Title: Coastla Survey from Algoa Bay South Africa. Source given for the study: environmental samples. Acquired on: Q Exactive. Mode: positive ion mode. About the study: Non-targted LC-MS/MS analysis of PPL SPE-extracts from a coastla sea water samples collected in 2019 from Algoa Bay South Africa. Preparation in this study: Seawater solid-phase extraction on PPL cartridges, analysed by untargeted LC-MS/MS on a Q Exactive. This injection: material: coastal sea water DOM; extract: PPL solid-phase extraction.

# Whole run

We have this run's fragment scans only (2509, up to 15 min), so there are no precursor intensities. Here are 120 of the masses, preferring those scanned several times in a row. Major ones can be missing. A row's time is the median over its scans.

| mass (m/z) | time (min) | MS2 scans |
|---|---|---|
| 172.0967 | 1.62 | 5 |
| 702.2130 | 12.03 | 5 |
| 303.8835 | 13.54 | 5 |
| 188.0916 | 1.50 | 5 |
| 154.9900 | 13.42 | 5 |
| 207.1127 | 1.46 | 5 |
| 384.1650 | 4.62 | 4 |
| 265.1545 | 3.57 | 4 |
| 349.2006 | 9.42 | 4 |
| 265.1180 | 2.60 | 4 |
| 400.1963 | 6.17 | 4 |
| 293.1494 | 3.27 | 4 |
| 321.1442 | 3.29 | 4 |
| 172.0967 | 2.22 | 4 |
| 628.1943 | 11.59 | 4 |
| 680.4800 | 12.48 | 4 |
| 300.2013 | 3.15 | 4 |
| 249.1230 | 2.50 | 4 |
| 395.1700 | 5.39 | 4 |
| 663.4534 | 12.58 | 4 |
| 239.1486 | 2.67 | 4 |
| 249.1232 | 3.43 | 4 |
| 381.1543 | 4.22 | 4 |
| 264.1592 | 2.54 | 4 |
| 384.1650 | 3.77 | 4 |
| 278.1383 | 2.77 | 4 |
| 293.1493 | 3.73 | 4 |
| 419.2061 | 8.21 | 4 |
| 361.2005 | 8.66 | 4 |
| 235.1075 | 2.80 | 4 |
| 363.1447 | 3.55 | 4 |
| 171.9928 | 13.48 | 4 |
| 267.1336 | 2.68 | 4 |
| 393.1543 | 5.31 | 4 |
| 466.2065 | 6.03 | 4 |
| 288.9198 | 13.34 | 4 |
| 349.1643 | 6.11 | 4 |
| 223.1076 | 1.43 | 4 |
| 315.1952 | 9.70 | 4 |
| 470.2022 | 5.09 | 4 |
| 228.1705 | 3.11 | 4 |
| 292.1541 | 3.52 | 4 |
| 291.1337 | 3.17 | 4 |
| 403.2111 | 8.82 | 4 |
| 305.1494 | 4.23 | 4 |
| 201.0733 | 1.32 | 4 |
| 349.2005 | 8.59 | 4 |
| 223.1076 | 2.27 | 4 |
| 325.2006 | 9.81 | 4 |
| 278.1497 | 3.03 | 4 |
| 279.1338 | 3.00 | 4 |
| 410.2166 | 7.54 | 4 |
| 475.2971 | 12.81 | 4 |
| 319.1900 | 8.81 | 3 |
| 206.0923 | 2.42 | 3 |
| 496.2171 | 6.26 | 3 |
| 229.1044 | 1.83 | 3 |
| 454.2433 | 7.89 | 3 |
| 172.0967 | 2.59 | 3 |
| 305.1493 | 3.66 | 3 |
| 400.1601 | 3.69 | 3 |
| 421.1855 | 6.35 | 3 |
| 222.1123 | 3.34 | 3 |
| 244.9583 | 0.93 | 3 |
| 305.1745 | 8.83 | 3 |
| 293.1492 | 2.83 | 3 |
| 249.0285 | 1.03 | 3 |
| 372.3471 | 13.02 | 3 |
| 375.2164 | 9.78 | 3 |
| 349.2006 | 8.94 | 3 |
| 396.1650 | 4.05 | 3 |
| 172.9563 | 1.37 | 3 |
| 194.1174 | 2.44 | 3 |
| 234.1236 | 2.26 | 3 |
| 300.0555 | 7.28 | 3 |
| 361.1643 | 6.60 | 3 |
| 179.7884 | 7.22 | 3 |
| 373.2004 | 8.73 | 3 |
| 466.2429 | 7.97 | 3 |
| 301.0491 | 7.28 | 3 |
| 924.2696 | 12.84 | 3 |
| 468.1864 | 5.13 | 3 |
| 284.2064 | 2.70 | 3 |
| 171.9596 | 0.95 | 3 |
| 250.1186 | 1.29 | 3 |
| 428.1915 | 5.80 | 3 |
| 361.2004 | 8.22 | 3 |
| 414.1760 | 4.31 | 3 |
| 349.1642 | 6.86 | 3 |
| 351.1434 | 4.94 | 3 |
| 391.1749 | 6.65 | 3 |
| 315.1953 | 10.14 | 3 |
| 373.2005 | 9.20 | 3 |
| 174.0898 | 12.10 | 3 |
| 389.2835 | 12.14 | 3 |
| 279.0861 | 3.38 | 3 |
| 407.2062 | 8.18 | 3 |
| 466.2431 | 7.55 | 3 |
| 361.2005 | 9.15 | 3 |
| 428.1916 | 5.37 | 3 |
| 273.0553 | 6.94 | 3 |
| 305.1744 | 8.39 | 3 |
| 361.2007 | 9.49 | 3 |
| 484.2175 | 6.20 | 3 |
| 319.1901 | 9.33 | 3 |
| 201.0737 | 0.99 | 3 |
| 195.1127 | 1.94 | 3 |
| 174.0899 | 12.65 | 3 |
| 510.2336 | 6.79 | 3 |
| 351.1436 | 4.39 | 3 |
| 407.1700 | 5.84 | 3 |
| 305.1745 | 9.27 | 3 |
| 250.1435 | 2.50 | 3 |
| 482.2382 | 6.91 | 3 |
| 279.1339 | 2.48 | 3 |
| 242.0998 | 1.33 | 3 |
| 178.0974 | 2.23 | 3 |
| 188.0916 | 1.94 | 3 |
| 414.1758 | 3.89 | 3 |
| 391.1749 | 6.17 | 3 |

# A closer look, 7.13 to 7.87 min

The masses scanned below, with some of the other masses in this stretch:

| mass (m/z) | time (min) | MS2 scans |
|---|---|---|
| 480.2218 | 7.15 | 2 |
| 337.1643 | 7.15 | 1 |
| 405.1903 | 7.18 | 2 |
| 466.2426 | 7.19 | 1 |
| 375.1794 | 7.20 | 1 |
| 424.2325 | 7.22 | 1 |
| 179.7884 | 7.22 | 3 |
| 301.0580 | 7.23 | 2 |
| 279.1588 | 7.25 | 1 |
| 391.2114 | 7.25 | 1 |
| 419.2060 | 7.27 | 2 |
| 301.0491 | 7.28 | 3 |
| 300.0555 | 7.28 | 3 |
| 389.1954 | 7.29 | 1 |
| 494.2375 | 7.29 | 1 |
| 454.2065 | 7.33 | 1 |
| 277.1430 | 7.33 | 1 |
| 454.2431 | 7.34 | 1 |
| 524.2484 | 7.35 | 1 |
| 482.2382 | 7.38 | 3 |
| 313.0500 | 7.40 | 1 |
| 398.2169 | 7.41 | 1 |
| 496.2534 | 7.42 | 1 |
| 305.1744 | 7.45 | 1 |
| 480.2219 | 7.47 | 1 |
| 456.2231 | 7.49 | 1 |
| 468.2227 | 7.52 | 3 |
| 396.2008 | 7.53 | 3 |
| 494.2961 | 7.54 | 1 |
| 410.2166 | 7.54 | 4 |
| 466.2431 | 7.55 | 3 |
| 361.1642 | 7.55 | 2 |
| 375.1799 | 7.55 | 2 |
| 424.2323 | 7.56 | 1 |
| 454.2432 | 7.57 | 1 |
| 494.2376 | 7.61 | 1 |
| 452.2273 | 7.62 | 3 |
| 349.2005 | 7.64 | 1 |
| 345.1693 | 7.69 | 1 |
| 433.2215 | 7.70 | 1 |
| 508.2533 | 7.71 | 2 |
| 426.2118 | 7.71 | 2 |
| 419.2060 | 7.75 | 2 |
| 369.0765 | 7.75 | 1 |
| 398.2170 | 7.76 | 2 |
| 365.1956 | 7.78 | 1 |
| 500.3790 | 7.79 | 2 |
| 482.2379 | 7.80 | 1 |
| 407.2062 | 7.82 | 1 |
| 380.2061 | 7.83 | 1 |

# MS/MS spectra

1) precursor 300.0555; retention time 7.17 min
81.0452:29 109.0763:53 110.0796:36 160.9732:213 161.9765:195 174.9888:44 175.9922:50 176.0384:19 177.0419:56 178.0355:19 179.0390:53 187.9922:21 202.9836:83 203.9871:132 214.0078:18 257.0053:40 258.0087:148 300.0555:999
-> Losses from the precursor: C3H6 to 258.0087. By mass alone: 81.0452 C4H5N2+.

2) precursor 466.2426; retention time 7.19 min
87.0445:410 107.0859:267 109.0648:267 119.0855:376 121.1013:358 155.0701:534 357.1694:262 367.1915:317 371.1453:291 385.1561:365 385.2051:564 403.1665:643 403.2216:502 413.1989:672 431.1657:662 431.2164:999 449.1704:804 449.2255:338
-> Ion formula C24H36NO8+; adduct and structure open.
Fragment ions: m/z 87.0445 C4H7O2+; m/z 107.0859 C8H11+; m/z 109.0648 C7H9O+; m/z 119.0855 C9H11+; m/z 155.0701 C8H11O3+; m/z 357.1694 C21H25O5+; m/z 367.1915 C23H27O4+; m/z 403.2216 C19H33NO8+•

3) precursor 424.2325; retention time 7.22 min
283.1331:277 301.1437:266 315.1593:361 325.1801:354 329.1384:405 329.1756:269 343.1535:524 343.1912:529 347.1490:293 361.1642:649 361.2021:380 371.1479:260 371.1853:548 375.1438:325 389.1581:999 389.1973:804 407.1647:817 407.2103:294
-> Likely formula C22H30O7 ([M+NH4]+, ion C22H34NO7+).
Fragment ions: m/z 315.1593 C19H23O4+; m/z 325.1801 C21H25O3+; m/z 329.1384 C19H21O5+; m/z 329.1756 C20H25O4+; m/z 343.1535 C20H23O5+; m/z 343.1912 C21H27O4+; m/z 347.1490 C19H23O6+; m/z 361.1642 C20H25O6+; m/z 361.2021 C21H29O5+ loss of CH5NO2; m/z 371.1853 C22H27O5+ loss of 2 H2O + NH3; m/z 389.1973 C22H29O6+ loss of H2O + NH3

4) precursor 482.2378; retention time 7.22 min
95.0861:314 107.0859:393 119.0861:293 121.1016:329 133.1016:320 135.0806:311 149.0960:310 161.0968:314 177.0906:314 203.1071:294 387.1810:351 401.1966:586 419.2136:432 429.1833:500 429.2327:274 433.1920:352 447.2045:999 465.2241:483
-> Likely formula C24H32O9 ([M+NH4]+, ion C24H36NO9+).
Fragment ions: m/z 95.0861 C7H11+; m/z 107.0859 C8H11+; m/z 119.0861 C9H11+; m/z 177.0906 C11H13O2+; m/z 203.1071 C13H15O2+; m/z 387.1810 C22H27O6+; m/z 401.1966 C23H29O6+

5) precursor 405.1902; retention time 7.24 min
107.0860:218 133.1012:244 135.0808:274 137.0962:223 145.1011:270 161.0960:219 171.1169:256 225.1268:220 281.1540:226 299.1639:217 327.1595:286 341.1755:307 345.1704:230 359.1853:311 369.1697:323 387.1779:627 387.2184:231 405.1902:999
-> Likely formula C22H28O7 ([M+H]+, ion C22H29O7+).
Fragment ions: m/z 107.0860 C8H11+; m/z 137.0962 C9H13O+; m/z 171.1169 C13H15+; m/z 225.1268 C16H17O+; m/z 281.1540 C19H21O2+; m/z 299.1639 C19H23O3+; m/z 327.1595 C20H23O4+ loss of C2H6O3; m/z 341.1755 C21H25O4+ loss of CH2O2 + H2O; m/z 345.1704 C20H25O5+ loss of C2H4O2; m/z 359.1853 C21H27O5+ loss of CH2O2; m/z 369.1697 C22H25O5+ loss of 2 H2O; m/z 405.1902 precursor

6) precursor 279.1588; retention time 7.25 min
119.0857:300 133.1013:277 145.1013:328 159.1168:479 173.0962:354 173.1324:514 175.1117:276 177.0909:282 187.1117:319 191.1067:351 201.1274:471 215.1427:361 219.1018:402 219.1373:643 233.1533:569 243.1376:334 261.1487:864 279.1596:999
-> Likely formula C16H22O4 ([M+H]+, ion C16H23O4+).
Fragment ions: m/z 119.0857 C9H11+; m/z 173.1324 C13H17+; m/z 175.1117 C12H15O+; m/z 177.0909 C11H13O2+; m/z 187.1117 C13H15O+ loss of C3H8O3; m/z 191.1067 C12H15O2+ loss of C4H8O2; m/z 201.1274 C14H17O+ loss of C2H6O3; m/z 215.1427 C15H19O+ loss of CH2O2 + H2O; m/z 219.1018 C13H15O3+ loss of C3H8O; m/z 219.1373 C14H19O2+ loss of C2H4O2; m/z 233.1533 C15H21O2+ loss of CH2O2; m/z 243.1376 C16H19O2+ loss of 2 H2O; m/z 261.1487 C16H21O3+ loss of H2O; m/z 279.1596 precursor

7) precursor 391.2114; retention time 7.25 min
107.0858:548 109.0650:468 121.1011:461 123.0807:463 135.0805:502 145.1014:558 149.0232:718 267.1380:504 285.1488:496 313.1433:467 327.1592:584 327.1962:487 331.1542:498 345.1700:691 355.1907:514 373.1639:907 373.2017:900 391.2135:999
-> Tentative composition C22H31O6+.
Chance of each structure for C22H30O6 [M+H]+: CC(=O)OC1CCC2(C)C(CCC3=CCOC3=O)=C(C)C(=O)C(O)C2C1(C)C (0.13); none of these (0.87)
Fragment ions: m/z 107.0858 C8H11+; m/z 109.0650 C7H9O+; m/z 149.0232 C8H5O3+; m/z 285.1488 C18H21O3+; m/z 313.1433 C19H21O4+; m/z 327.1592 C20H23O4+; m/z 327.1962 C21H27O3+ loss of CH2O2 + H2O; m/z 331.1542 C19H23O5+ loss of C3H8O; m/z 345.1700 C20H25O5+ loss of C2H6O; m/z 355.1907 C22H27O4+ loss of 2 H2O; m/z 373.2017 C22H29O5+ loss of H2O; m/z 391.2135 precursor

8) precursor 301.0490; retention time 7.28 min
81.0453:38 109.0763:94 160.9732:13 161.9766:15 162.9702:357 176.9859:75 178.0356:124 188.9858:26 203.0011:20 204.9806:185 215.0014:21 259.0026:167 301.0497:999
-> Losses from the precursor: C3H6 to 259.0026. By mass alone: 109.0763 C6H9N2+.

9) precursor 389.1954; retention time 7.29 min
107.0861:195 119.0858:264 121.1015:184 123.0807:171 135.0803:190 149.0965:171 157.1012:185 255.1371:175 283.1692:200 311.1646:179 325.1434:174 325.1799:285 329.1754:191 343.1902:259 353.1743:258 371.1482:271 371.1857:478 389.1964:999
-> Likely formula C22H28O6 ([M+H]+, ion C22H29O6+).
Chance of each structure for C22H28O6 [M+H]+: Quassin, COC1=CC(C)C2CC3OC(=O)CC4C(C)=C(OC)C(=O)C(C2(C)C1=O)C34C (0.22); COC1(C)C2(C(C)C)OC2C2OC23C2(C)CCC4=C(COC4=O)C2CC2OC213 (0.08); CC(C)C1(C)CC2OC23C2(C)CCC4=C(COC4=O)C2CC2OC23C1(O)C=O (0.04); COC1=CC(C)C2CC3OC(=O)C=C4C(C)C5OCOC5C(C43C)C2(C)C1=O (0.04); none of these (0.62)
Fragment ions: m/z 107.0861 C8H11+; m/z 119.0858 C9H11+; m/z 283.1692 C19H23O2+; m/z 311.1646 C20H23O3+ loss of C2H6O3; m/z 325.1434 C20H21O4+; m/z 325.1799 C21H25O3+ loss of CH2O2 + H2O; m/z 329.1754 C20H25O4+ loss of C2H4O2; m/z 343.1902 C21H27O4+ loss of CH2O2; m/z 353.1743 C22H25O4+ loss of 2 H2O; m/z 371.1857 C22H27O5+ loss of H2O; m/z 389.1964 precursor

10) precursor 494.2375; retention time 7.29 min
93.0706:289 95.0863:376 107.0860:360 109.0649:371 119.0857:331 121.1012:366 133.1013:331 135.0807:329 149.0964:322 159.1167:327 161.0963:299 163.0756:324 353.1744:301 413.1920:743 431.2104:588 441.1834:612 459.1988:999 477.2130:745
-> Likely formula C25H32O9 ([M+NH4]+, ion C25H36NO9+).
Fragment ions: m/z 93.0706 C7H9+; m/z 95.0863 C7H11+; m/z 107.0860 C8H11+; m/z 109.0649 C7H9O+; m/z 119.0857 C9H11+; m/z 163.0756 C10H11O2+; m/z 353.1744 C22H25O4+; m/z 477.2130 C25H33O9+ loss of NH3

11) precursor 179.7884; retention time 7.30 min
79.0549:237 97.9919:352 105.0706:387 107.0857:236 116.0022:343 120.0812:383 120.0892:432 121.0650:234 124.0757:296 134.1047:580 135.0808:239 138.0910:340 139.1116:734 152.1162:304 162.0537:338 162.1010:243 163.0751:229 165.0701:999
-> No annotation.

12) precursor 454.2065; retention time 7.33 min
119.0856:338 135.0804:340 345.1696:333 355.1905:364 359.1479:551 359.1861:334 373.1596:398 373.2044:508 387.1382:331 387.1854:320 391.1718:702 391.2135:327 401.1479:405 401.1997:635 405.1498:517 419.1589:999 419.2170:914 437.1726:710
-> Likely formula C22H28O9 ([M+NH4]+, ion C22H32NO9+). This scan alone may not settle the call.
Fragment ions: m/z 119.0856 C9H11+; m/z 345.1696 C20H25O5+; m/z 359.1861 C21H27O5+ loss of CH5NO4

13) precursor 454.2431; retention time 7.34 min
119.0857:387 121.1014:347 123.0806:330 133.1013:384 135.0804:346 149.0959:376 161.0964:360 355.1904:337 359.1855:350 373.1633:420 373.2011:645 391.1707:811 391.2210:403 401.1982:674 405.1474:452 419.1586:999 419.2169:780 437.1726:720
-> Ion formula C23H36NO8+; adduct and structure open.
Fragment ions: m/z 119.0857 C9H11+; m/z 355.1904 C22H27O4+; m/z 359.1855 C21H27O5+; m/z 373.2011 C22H29O5+

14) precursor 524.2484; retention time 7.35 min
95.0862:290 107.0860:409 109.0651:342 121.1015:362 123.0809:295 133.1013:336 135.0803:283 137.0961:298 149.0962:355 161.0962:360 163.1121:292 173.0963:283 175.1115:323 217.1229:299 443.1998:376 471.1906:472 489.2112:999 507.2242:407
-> Ion formula C26H38NO10+; adduct and structure open.
Fragment ions: m/z 95.0862 C7H11+; m/z 107.0860 C8H11+; m/z 109.0651 C7H9O+; m/z 137.0961 C9H13O+; m/z 163.1121 C11H15O+; m/z 175.1115 C12H15O+; m/z 217.1229 C14H17O2+; m/z 489.2112 C26H33O9+ loss of H2O + NH3; m/z 507.2242 C26H35O10+ loss of NH3

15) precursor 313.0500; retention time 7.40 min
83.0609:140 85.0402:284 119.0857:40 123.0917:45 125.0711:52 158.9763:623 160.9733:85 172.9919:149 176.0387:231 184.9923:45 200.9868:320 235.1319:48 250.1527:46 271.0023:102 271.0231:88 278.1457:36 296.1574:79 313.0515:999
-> Likely formula C14H14Cl2N2O2 ([M+H]+, ion C14H15Cl2N2O2+). Class: Benzene and substituted derivatives.
Fragment ions: m/z 83.0609 C4H7N2+; m/z 85.0402 C3H5N2O+; m/z 119.0857 C9H11+; m/z 125.0711 C6H9N2O+; m/z 158.9763 C7H5Cl2+; m/z 172.9919 C8H7Cl2+; m/z 176.0387 C11H9Cl+•; m/z 184.9923 C9H7Cl2+; m/z 200.9868 C9H7Cl2O+; m/z 313.0515 precursor

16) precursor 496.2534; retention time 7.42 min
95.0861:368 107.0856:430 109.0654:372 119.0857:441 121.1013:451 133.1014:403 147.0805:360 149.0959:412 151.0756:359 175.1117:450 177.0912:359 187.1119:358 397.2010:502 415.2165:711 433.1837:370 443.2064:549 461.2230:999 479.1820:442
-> Likely formula C25H34O9 ([M+NH4]+, ion C25H38NO9+).
Fragment ions: m/z 95.0861 C7H11+; m/z 107.0856 C8H11+; m/z 109.0654 C7H9O+; m/z 119.0857 C9H11+; m/z 147.0805 C10H11O+; m/z 151.0756 C9H11O2+; m/z 175.1117 C12H15O+; m/z 177.0912 C11H13O2+; m/z 187.1119 C13H15O+; m/z 397.2010 C24H29O5+; m/z 443.2064 C25H31O7+ loss of 2 H2O + NH3

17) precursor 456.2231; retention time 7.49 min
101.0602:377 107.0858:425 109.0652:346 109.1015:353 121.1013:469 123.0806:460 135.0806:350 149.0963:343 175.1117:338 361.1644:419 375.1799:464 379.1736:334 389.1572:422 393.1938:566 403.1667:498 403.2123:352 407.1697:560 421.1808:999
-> Likely formula C22H30O9 ([M+NH4]+, ion C22H34NO9+).
Fragment ions: m/z 101.0602 C5H9O2+; m/z 107.0858 C8H11+; m/z 109.0652 C7H9O+; m/z 109.1015 C8H13+; m/z 175.1117 C12H15O+; m/z 361.1644 C20H25O6+; m/z 375.1799 C21H27O6+; m/z 407.1697 C21H27O8+

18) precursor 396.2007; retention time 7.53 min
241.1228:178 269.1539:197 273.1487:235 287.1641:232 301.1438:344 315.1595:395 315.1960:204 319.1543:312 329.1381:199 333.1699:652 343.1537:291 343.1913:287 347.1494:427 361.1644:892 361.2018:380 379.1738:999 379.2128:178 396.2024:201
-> Likely formula C20H26O7 ([M+NH4]+, ion C20H30NO7+).
Fragment ions: m/z 269.1539 C18H21O2+; m/z 273.1487 C17H21O3+; m/z 287.1641 C18H23O3+; m/z 301.1438 C18H21O4+; m/z 315.1595 C19H23O4+; m/z 319.1543 C18H23O5+ loss of C2H7NO2; m/z 329.1381 C19H21O5+; m/z 333.1699 C19H25O5+ loss of CH5NO2; m/z 343.1537 C20H23O5+ loss of 2 H2O + NH3; m/z 347.1494 C19H23O6+; m/z 361.1644 C20H25O6+ loss of H2O + NH3; m/z 396.2024 precursor

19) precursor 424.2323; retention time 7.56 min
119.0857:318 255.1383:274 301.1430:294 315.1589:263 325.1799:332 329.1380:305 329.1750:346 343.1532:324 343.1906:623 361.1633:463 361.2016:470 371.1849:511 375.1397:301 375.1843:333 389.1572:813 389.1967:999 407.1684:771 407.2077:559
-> Likely formula C22H30O7 ([M+NH4]+, ion C22H34NO7+).
Fragment ions: m/z 119.0857 C9H11+; m/z 315.1589 C19H23O4+; m/z 325.1799 C21H25O3+; m/z 329.1380 C19H21O5+; m/z 329.1750 C20H25O4+; m/z 343.1906 C21H27O4+; m/z 361.2016 C21H29O5+ loss of CH5NO2; m/z 371.1849 C22H27O5+ loss of 2 H2O + NH3; m/z 389.1967 C22H29O6+ loss of H2O + NH3; m/z 407.2077 C22H31O7+ loss of NH3

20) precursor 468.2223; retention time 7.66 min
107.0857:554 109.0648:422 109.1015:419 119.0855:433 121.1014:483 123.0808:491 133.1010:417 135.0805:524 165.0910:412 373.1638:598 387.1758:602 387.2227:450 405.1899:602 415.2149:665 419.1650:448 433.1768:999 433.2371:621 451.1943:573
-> Ion formula C23H34NO9+; adduct and structure open. This scan alone may not settle the call.
Fragment ions: m/z 107.0857 C8H11+; m/z 109.0648 C7H9O+; m/z 109.1015 C8H13+; m/z 119.0855 C9H11+; m/z 165.0910 C10H13O2+; m/z 373.1638 C21H25O6+; m/z 405.1899 C22H29O7+ loss of CH5NO2

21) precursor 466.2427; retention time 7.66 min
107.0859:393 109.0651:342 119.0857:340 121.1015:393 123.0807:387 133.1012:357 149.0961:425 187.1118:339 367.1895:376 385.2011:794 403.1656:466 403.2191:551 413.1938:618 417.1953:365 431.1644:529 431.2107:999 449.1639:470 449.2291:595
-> Likely formula C24H32O8 ([M+NH4]+, ion C24H36NO8+).
Fragment ions: m/z 107.0859 C8H11+; m/z 109.0651 C7H9O+; m/z 119.0857 C9H11+; m/z 187.1118 C13H15O+; m/z 385.2011 C23H29O5+

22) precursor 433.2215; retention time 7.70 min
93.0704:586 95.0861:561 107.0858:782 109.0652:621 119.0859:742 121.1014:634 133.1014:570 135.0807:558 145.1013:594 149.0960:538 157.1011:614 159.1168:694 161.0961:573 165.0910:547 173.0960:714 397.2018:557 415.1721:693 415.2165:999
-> Likely formula C24H32O7 ([M+H]+, ion C24H33O7+).
Fragment ions: m/z 93.0704 C7H9+; m/z 95.0861 C7H11+; m/z 107.0858 C8H11+; m/z 109.0652 C7H9O+; m/z 119.0859 C9H11+; m/z 165.0910 C10H13O2+; m/z 397.2018 C24H29O5+ loss of 2 H2O

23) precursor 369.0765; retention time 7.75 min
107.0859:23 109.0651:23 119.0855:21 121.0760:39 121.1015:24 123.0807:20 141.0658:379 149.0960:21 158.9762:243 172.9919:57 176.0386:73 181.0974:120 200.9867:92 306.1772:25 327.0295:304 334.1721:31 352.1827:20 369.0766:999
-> Likely formula C17H18Cl2N2O3 ([M+H]+, ion C17H19Cl2N2O3+).
Fragment ions: m/z 107.0859 C8H11+; m/z 109.0651 C7H9O+; m/z 119.0855 C9H11+; m/z 121.0760 C7H9N2+; m/z 141.0658 C6H9N2O2+; m/z 158.9762 C7H5Cl2+; m/z 172.9919 C8H7Cl2+; m/z 176.0386 C11H9Cl+•; m/z 181.0974 C9H13N2O2+; m/z 200.9867 C9H7Cl2O+; m/z 327.0295 C14H13Cl2N2O3+ loss of C3H6; m/z 369.0766 precursor

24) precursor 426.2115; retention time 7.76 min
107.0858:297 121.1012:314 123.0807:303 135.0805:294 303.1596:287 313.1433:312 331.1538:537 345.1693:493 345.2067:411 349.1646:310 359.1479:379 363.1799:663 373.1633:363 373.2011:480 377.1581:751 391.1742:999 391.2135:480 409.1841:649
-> Likely formula C21H28O8 ([M+NH4]+, ion C21H32NO8+).
Fragment ions: m/z 107.0858 C8H11+; m/z 303.1596 C18H23O4+; m/z 313.1433 C19H21O4+; m/z 331.1538 C19H23O5+; m/z 345.1693 C20H25O5+; m/z 349.1646 C19H25O6+ loss of C2H7NO2; m/z 363.1799 C20H27O6+ loss of CH5NO2

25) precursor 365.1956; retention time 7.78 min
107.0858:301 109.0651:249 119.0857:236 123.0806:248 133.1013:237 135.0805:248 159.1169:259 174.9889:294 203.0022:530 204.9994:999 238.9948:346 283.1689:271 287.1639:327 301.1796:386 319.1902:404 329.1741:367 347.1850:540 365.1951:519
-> Likely formula C20H28O6 ([M+H]+, ion C20H29O6+).
Fragment ions: m/z 107.0858 C8H11+; m/z 109.0651 C7H9O+; m/z 119.0857 C9H11+; m/z 283.1689 C19H23O2+; m/z 287.1639 C18H23O3+ loss of C2H6O3; m/z 301.1796 C19H25O3+ loss of CH2O2 + H2O; m/z 319.1902 C19H27O4+ loss of CH2O2; m/z 329.1741 C20H25O4+ loss of 2 H2O; m/z 347.1850 C20H27O5+ loss of H2O; m/z 365.1951 precursor

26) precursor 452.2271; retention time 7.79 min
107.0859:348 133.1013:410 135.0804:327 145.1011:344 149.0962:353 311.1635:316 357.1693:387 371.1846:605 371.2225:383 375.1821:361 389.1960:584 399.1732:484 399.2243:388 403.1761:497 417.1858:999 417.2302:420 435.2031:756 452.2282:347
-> Ion formula C23H34NO8+; adduct and structure open.
Fragment ions: m/z 107.0859 C8H11+; m/z 311.1635 C20H23O3+; m/z 357.1693 C21H25O5+; m/z 371.1846 C22H27O5+; m/z 389.1960 C22H29O6+ loss of CH5NO2; m/z 399.2243 C20H33NO7+•; m/z 403.1761 C22H27O7+; m/z 452.2282 precursor

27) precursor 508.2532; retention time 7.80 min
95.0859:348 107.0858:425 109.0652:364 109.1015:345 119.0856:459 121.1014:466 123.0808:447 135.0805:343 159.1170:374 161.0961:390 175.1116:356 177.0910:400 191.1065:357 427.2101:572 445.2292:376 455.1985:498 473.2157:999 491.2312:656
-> Likely formula C26H34O9 ([M+NH4]+, ion C26H38NO9+).
Fragment ions: m/z 95.0859 C7H11+; m/z 107.0858 C8H11+; m/z 109.0652 C7H9O+; m/z 109.1015 C8H13+; m/z 119.0856 C9H11+; m/z 175.1116 C12H15O+; m/z 177.0910 C11H13O2+; m/z 191.1065 C12H15O2+

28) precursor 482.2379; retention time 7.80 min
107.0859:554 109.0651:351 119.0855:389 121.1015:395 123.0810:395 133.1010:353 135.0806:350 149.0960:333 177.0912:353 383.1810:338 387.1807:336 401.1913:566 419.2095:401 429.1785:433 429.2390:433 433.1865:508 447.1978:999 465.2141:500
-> Likely formula C24H32O9 ([M+NH4]+, ion C24H36NO9+).
Fragment ions: m/z 107.0859 C8H11+; m/z 109.0651 C7H9O+; m/z 119.0855 C9H11+; m/z 177.0912 C11H13O2+; m/z 387.1807 C22H27O6+; m/z 433.1865 C23H29O8+

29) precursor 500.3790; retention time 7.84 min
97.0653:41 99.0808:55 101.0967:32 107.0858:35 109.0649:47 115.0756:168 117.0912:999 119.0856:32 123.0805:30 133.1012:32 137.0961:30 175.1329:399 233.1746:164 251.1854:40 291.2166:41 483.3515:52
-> [M+NH4]+ of C24H50O9, probably PPG (8), CC(O)COC(C)COC(C)COC(C)COC(C)COC(C)COC(C)COC(C)CO. Class: Organooxygen compounds.
Chance of each structure for C24H50O9 [M+NH4]+: PPG (8), CC(O)COC(C)COC(C)COC(C)COC(C)COC(C)COC(C)COC(C)CO (0.74); OCCCOCCCOCCCOCCCOCCCOCCCOCCCOCCCO (0.05); CC(O)COC(C)COC(C)COC(C)COCC(C)OCC(C)OCC(C)OCC(C)O (0.04); none of these (0.17)
Fragment ions: m/z 97.0653 C6H9O+; m/z 99.0808 C6H11O+; m/z 109.0649 C7H9O+; m/z 115.0756 C6H11O2+; m/z 117.0912 C6H13O2+; m/z 175.1329 C9H19O3+; m/z 233.1746 C12H25O4+

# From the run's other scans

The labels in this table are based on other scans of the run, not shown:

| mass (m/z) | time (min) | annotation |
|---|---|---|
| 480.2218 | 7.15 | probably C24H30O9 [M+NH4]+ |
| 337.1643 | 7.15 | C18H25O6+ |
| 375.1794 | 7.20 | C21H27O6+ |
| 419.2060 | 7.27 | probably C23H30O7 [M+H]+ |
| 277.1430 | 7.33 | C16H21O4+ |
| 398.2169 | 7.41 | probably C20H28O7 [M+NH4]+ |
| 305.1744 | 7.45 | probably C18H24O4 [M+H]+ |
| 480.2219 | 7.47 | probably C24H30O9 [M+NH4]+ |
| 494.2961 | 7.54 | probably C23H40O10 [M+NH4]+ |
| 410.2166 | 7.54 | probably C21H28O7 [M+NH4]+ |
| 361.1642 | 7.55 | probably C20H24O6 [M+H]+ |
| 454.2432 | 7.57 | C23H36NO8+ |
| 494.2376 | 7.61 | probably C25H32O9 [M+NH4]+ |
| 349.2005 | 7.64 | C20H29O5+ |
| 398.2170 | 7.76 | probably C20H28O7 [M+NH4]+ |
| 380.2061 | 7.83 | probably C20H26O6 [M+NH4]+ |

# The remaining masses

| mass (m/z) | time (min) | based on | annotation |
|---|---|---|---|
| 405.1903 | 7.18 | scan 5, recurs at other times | probably C22H28O7 [M+H]+ (perhaps background, or a peak's tail) |
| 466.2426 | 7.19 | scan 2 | C24H36NO8+ |
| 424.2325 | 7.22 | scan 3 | probably C22H30O7 [M+NH4]+ |
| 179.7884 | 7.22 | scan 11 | unlabelled |
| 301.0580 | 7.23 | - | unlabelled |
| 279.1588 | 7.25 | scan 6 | probably C16H22O4 [M+H]+ |
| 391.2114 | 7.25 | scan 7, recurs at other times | tentatively C22H31O6+ (perhaps background, or a peak's tail) |
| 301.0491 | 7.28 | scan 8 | unlabelled |
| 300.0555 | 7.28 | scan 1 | unlabelled |
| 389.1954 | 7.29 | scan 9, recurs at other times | probably C22H28O6 [M+H]+ (perhaps background, or a peak's tail) |
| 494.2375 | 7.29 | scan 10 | probably C25H32O9 [M+NH4]+ |
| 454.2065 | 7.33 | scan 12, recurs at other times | probably C22H28O9 [M+NH4]+ (perhaps background, or a peak's tail) |
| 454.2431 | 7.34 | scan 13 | C23H36NO8+ |
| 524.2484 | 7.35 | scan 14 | C26H38NO10+ |
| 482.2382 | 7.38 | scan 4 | probably C24H32O9 [M+NH4]+ |
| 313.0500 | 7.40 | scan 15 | probably C14H14Cl2N2O2 [M+H]+ |
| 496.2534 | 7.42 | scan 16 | probably C25H34O9 [M+NH4]+ |
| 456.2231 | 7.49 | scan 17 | probably C22H30O9 [M+NH4]+ |
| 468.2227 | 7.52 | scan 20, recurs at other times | probably C23H34NO9+ (perhaps background, or a peak's tail) |
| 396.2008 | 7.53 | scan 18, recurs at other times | probably C20H26O7 [M+NH4]+ (perhaps background, or a peak's tail) |
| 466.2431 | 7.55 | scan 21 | probably C24H32O8 [M+NH4]+ |
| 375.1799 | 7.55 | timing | probably [M+H-H2O]+ of the molecule that gives 410.2166 (C21H28O7) |
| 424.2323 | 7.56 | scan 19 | probably C22H30O7 [M+NH4]+ |
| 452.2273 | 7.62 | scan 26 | C23H34NO8+ |
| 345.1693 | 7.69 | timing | probably [M+H-2H2O]+ of the molecule that gives 398.2170 (C20H28O7) |
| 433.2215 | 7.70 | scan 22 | probably C24H32O7 [M+H]+ |
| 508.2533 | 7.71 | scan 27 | probably C26H34O9 [M+NH4]+ |
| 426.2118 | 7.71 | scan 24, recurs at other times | probably C21H28O8 [M+NH4]+ (perhaps background, or a peak's tail) |
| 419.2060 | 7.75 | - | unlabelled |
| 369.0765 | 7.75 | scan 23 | probably C17H18Cl2N2O3 [M+H]+ |
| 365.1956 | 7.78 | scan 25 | probably C20H28O6 [M+H]+ |
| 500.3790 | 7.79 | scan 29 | likely PPG (8), C24H50O9 [M+NH4]+, usually a lab contaminant |
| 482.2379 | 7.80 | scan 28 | probably C24H32O9 [M+NH4]+ |
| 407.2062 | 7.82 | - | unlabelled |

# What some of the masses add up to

- At 7.54 min, 2 masses probably come from one molecule, C21H28O7: 410.2166 [M+NH4]+ and 375.1799 [M+H-H2O]+.
- At 7.76 min, 2 masses probably come from one molecule, C20H28O7: 398.2170 [M+NH4]+ and 345.1693 [M+H-2H2O]+.